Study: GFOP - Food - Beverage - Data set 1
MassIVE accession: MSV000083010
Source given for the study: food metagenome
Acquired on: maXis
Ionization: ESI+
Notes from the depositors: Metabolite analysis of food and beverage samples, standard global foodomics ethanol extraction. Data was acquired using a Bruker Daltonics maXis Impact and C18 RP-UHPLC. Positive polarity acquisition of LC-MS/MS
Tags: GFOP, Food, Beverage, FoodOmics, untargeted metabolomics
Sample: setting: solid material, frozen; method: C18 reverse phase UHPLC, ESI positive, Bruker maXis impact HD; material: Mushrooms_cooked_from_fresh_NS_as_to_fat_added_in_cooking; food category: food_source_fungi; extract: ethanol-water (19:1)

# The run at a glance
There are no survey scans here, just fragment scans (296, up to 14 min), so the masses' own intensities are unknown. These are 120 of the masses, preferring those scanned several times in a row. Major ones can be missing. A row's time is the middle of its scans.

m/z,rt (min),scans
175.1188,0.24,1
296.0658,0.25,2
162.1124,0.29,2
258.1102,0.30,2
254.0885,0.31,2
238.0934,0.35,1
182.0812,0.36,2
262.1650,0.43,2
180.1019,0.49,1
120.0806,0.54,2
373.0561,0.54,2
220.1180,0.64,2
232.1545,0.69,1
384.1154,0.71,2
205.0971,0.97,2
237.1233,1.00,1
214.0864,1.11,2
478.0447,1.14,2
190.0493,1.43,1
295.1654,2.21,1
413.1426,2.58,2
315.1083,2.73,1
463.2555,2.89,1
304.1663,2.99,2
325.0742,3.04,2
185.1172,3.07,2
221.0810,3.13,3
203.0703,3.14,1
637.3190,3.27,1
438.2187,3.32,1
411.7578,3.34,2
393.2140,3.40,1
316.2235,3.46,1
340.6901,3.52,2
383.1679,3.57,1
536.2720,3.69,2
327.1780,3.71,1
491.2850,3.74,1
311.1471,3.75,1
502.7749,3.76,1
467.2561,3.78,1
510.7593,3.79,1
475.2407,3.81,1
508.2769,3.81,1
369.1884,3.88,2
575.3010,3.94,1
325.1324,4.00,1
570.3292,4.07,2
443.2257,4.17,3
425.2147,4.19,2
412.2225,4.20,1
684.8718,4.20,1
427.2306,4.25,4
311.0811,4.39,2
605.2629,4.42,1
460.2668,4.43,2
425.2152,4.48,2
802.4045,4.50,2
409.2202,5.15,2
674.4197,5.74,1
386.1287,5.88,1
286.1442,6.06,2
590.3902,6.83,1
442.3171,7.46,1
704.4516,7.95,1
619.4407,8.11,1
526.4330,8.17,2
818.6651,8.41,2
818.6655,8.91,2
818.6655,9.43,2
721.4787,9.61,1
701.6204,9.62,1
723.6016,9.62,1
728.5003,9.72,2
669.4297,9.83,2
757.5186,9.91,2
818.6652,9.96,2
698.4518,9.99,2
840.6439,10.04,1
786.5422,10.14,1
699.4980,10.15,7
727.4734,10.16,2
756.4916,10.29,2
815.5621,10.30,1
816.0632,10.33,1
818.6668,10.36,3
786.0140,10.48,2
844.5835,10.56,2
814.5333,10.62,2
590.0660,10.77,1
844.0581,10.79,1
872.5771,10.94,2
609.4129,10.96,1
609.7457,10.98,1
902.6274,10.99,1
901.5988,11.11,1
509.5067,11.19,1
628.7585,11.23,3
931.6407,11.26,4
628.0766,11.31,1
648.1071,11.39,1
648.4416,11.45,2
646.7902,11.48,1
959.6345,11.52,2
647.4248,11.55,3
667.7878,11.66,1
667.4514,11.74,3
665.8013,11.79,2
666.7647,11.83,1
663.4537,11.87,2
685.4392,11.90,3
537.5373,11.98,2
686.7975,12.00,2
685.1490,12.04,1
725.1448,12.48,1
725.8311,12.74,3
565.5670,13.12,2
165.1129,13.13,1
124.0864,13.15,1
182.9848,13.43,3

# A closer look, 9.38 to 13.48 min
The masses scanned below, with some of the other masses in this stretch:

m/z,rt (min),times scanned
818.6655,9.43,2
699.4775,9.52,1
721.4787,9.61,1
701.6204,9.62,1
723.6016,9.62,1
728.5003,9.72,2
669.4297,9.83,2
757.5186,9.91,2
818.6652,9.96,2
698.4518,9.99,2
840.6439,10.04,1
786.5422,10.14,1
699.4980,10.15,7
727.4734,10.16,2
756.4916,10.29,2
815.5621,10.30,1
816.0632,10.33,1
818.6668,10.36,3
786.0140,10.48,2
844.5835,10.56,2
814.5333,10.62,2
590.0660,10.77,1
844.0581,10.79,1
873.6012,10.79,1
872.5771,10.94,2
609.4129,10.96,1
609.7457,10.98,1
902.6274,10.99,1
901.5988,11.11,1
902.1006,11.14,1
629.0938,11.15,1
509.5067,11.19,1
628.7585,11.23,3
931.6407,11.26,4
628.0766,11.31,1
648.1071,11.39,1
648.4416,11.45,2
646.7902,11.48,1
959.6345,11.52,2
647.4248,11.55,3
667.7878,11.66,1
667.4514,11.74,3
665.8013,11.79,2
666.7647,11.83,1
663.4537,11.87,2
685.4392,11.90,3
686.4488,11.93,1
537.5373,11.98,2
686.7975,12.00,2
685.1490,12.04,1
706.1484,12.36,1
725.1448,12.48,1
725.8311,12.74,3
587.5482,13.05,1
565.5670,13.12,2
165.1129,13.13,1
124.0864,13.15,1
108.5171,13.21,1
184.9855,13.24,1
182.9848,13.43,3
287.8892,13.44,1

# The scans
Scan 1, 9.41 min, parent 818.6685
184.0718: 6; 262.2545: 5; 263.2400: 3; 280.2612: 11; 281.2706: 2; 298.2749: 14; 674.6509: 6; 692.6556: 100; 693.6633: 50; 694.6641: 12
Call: Tentative composition C46H92NO10+. This ion alone may not settle the call.
Annotated peaks:
  298.2749 C18H36NO2+
  692.6556 C44H86NO4+

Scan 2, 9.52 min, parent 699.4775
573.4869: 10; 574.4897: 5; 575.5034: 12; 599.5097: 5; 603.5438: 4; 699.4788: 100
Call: A weak lead: PA 36:4, C39H69O8P, [M+H]+. The selected precursor is its M+2 isotope peak.

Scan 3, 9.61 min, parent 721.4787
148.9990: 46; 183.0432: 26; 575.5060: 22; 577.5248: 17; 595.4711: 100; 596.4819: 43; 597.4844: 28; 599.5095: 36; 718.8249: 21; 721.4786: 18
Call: Likely formula C41H69O8P ([M+H]+, ion C41H70O8P+).
Candidates for C41H69O8P [M+H]+, with the chance of each:
  CCC=CCC=CCC=CCCCCCCCC(=O)OCC(COP(=O)(O)OCC)OC(=O)CCCCCCCC=CCC=CCC=CCC: 17%
  not listed: 83%
Annotated peaks:
  148.9990 C4H6O4P+
  183.0432 C12H7O2+
  721.4786 C41H70O8P+ precursor

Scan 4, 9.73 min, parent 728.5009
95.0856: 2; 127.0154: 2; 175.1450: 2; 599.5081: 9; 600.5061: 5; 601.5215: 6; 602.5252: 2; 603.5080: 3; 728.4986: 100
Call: Tentative composition C40H73NO8P+. The selected precursor is its M+2 isotope peak.

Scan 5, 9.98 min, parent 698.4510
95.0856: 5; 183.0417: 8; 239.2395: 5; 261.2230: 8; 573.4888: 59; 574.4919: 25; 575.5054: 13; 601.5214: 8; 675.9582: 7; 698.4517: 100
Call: Low-mass fragments fit 95.0856 C7H11+.

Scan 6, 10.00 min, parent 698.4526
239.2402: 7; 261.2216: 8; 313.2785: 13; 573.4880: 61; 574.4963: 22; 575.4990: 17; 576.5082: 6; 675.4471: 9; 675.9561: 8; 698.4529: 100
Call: No annotation.

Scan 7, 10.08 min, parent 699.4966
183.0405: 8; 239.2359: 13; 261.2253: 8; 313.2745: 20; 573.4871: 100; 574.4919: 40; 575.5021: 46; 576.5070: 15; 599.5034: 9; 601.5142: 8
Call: [M+H]+ of C39H71O8P; a weak lead is CCC=CCC=CCC=CCCCCCCCC(=O)OC(COC(=O)CCCCCCCCCCCCCCC)COP(=O)(O)OCC or something close to it.
Annotated peaks:
  183.0405 C5H12O5P+
  239.2359 C16H31O+
  313.2745 C19H37O3+
  573.4871 C37H65O4+
  575.5021 C37H67O4+
  599.5034 C39H67O4+

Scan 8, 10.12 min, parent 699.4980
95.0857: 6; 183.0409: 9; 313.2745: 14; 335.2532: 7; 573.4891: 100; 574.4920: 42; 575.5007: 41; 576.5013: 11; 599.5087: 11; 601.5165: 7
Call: [M+H]+ of C39H71O8P; a weak lead is CCC=CCC=CCC=CCCCCCCCC(=O)OC(COC(=O)CCCCCCCCCCCCCCC)COP(=O)(O)OCC or something close to it.
Annotated peaks:
  95.0857 C7H11+
  183.0409 C5H12O5P+
  313.2745 C19H37O3+
  573.4891 C37H65O4+
  601.5165 C39H69O4+ (loss of H3PO4)

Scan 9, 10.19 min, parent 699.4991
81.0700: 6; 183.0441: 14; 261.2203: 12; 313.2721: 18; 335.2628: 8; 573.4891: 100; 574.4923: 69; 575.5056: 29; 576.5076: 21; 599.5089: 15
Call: [M+H]+ of C39H71O8P; a weak lead is CCC=CCC=CCC=CCCCCCCCC(=O)OC(COC(=O)CCCCCCCCCCCCCCC)COP(=O)(O)OCC or something close to it.

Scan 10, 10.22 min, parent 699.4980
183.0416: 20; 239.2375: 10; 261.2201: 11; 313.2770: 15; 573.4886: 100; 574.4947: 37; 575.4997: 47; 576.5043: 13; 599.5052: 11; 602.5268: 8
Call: [M+H]+ of C39H71O8P; a weak lead is CCC=CCC=CCC=CCCCCCCCC(=O)OC(COC(=O)CCCCCCCCCCCCCCC)COP(=O)(O)OCC or something close to it. Likely class: Glycerophospholipids.
Annotated peaks:
  183.0416 C5H12O5P+
  239.2375 C16H31O+
  261.2201 C18H29O+
  573.4886 C37H65O4+

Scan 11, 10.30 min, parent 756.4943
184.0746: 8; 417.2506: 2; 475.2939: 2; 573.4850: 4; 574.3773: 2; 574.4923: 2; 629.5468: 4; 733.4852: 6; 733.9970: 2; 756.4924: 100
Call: Tentative composition C44H71NO7P+. A better scan would help confirm this.

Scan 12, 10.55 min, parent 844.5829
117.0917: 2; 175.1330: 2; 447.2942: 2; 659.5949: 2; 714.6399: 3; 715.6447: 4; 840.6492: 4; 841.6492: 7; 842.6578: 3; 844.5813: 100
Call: Tentative composition C49H83NO8P+. A better scan would help confirm this.

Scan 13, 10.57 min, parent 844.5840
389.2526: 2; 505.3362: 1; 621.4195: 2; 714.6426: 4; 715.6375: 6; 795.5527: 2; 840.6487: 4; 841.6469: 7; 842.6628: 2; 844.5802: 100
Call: Tentative composition C49H83NO8P+. A better scan would help confirm this.

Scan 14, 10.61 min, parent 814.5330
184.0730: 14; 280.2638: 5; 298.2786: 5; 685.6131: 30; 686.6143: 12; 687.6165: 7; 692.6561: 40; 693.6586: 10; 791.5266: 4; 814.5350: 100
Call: Tentative composition C45H78NNaO8P+. This ion alone may not settle the call.

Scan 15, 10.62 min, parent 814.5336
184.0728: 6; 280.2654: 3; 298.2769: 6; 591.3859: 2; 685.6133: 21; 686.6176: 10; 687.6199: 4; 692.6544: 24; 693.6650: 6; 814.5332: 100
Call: Tentative composition C45H78NNaO8P+. This ion alone may not settle the call.

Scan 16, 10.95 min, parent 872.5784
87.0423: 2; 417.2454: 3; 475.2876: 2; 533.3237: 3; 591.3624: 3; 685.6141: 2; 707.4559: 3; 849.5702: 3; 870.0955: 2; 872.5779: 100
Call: Tentative composition C50H83NO9P+. A better scan would help confirm this.

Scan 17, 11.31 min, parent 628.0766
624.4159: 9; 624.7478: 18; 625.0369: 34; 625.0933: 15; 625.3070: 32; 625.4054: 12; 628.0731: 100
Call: Reads as inorganic or metal-containing ion. A better scan would help confirm this.

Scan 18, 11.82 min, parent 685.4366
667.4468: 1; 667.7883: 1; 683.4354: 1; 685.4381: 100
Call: Composition C42H63NaO4P+; not identified further. This ion alone may not settle the call.

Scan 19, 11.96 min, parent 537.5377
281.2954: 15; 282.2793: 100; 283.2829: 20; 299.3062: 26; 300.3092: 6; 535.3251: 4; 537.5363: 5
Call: [M+H]+ of C34H68N2O2; a weak lead is N-[2-(hexadecanoylamino)ethyl]hexadecanamide, CCCCCCCCCCCCCCCC(=O)NCCNC(=O)CCCCCCCCCCCCCCC or something close to it.
Annotated peaks:
  281.2954 C18H37N2+
  282.2793 C18H36NO+
  299.3062 C18H39N2O+
  537.5363 C34H69N2O2+ precursor

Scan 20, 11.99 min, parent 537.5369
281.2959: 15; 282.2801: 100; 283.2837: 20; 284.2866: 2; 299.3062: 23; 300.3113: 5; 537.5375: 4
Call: Composition C34H69N2O2+; not identified further.

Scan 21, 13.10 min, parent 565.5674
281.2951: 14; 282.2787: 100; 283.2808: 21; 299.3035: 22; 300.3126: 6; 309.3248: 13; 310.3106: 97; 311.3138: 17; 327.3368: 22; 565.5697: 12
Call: [M+H]+ of C36H72N2O2; a weak lead is N-[2-(hexadecanoylamino)ethyl]octadecanamide, CCCCCCCCCCCCCCCCCC(=O)NCCNC(=O)CCCCCCCCCCCCCCC or something close to it.
Annotated peaks:
  281.2951 C18H37N2+
  282.2787 C18H36NO+
  310.3106 C20H40NO+
  327.3368 C20H43N2O+
  565.5697 C36H73N2O2+ precursor

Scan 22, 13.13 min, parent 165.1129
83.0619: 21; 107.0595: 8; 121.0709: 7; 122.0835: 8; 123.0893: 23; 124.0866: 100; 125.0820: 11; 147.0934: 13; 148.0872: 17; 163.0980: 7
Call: Tentative composition C8H13N4+.
Annotated peaks:
  107.0595 C6H7N2+ (loss of C2H6N2)
  124.0866 C6H10N3+ (loss of C2H3N)
  125.0820 C5H9N4+ (loss of C3H4)
  148.0872 C8H10N3+ (loss of NH3)

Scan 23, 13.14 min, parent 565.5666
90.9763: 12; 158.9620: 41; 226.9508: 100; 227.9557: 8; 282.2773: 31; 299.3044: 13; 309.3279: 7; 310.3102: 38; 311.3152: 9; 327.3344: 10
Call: Tentative composition C36H73N2O2+. A better scan would help confirm this. Some main peaks are unassigned, so the spectrum may be mixed.

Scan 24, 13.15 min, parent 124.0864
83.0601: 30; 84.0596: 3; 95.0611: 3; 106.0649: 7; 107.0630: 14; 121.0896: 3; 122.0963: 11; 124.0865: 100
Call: Composition C6H10N3+; not identified further.

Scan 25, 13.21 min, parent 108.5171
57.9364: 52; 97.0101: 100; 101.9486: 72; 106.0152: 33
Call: Reads as inorganic or metal-containing ion. A better scan would help confirm this.

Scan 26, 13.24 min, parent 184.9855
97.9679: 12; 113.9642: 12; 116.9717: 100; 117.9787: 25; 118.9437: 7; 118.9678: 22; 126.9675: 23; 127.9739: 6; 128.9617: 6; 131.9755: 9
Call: Reads as inorganic or metal-containing ion.

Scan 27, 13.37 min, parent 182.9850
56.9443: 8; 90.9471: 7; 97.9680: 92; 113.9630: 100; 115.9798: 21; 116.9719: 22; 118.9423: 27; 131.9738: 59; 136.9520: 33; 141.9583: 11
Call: Reads as inorganic or metal-containing ion.

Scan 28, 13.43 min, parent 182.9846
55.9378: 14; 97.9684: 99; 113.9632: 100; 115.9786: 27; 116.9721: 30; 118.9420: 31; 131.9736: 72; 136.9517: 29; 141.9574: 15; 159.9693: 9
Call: Reads as inorganic or metal-containing ion.

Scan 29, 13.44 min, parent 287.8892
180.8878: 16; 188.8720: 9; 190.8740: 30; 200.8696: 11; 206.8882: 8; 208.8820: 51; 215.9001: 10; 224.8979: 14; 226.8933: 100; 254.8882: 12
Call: Reads as inorganic or metal-containing ion.

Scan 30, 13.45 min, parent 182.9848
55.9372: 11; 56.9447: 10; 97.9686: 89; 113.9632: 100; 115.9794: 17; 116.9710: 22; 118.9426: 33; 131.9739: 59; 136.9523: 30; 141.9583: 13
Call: Reads as inorganic or metal-containing ion.

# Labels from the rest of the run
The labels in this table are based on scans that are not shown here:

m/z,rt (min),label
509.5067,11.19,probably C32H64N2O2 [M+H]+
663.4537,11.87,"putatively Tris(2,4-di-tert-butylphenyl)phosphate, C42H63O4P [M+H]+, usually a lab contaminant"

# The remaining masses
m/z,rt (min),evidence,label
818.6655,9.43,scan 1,tentatively C46H92NO10+
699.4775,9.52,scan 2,perhaps an isotope peak of C39H70O8P+
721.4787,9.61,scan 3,probably C41H69O8P [M+H]+
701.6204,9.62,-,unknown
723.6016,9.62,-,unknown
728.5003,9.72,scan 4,perhaps an isotope peak of C40H73NO8P+
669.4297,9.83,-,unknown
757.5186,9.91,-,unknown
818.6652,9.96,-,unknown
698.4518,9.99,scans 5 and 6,unknown
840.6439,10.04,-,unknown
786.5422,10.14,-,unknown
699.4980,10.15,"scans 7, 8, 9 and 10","tentatively CCC=CCC=CCC=CCCCCCCCC(=O)OC(COC(=O)CCCCCCCCCCCCCCC)COP(=O)(O)OCC or an isomer, C39H71O8P [M+H]+"
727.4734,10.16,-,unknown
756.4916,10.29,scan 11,tentatively C44H71NO7P+
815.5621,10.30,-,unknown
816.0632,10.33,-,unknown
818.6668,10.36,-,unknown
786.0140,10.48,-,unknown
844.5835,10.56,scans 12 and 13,tentatively C49H83NO8P+
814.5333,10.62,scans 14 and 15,tentatively C45H78NNaO8P+
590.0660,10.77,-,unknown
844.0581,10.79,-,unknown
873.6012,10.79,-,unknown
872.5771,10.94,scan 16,tentatively C50H83NO9P+
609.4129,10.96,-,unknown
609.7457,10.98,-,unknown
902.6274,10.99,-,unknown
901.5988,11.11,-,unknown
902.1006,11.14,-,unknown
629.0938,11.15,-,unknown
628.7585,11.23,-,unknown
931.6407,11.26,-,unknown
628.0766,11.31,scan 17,probably an inorganic or metal-containing ion
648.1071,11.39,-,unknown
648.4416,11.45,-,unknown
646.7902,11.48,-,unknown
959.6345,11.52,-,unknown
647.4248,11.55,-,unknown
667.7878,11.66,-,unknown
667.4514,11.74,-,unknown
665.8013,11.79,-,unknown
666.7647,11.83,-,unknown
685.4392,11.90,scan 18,probably C42H63NaO4P+
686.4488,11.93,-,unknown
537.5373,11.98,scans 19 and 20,"tentatively N-[2-(hexadecanoylamino)ethyl]hexadecanamide or an isomer, C34H68N2O2 [M+H]+, usually a lab contaminant"
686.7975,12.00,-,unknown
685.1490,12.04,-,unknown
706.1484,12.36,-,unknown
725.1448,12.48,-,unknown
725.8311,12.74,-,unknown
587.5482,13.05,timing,"probably [M+Na]+ of the molecule that gives 565.5670 (tentatively N-[2-(hexadecanoylamino)ethyl]octadecanamide or an isomer), usually a lab contaminant"
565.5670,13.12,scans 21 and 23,"tentatively N-[2-(hexadecanoylamino)ethyl]octadecanamide or an isomer, C36H72N2O2 [M+H]+, usually a lab contaminant"
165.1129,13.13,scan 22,tentatively C8H13N4+
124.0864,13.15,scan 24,probably C6H10N3+
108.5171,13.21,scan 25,probably an inorganic or metal-containing ion
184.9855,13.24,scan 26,probably an inorganic or metal-containing ion
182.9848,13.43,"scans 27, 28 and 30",probably an inorganic or metal-containing ion
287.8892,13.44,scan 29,probably an inorganic or metal-containing ion

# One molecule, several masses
- At 13.12 min, 2 masses probably come from one molecule, tentatively N-[2-(hexadecanoylamino)ethyl]octadecanamide or an isomer (C36H72N2O2), usually a lab contaminant: 565.5670 [M+H]+ and 587.5482 [M+Na]+.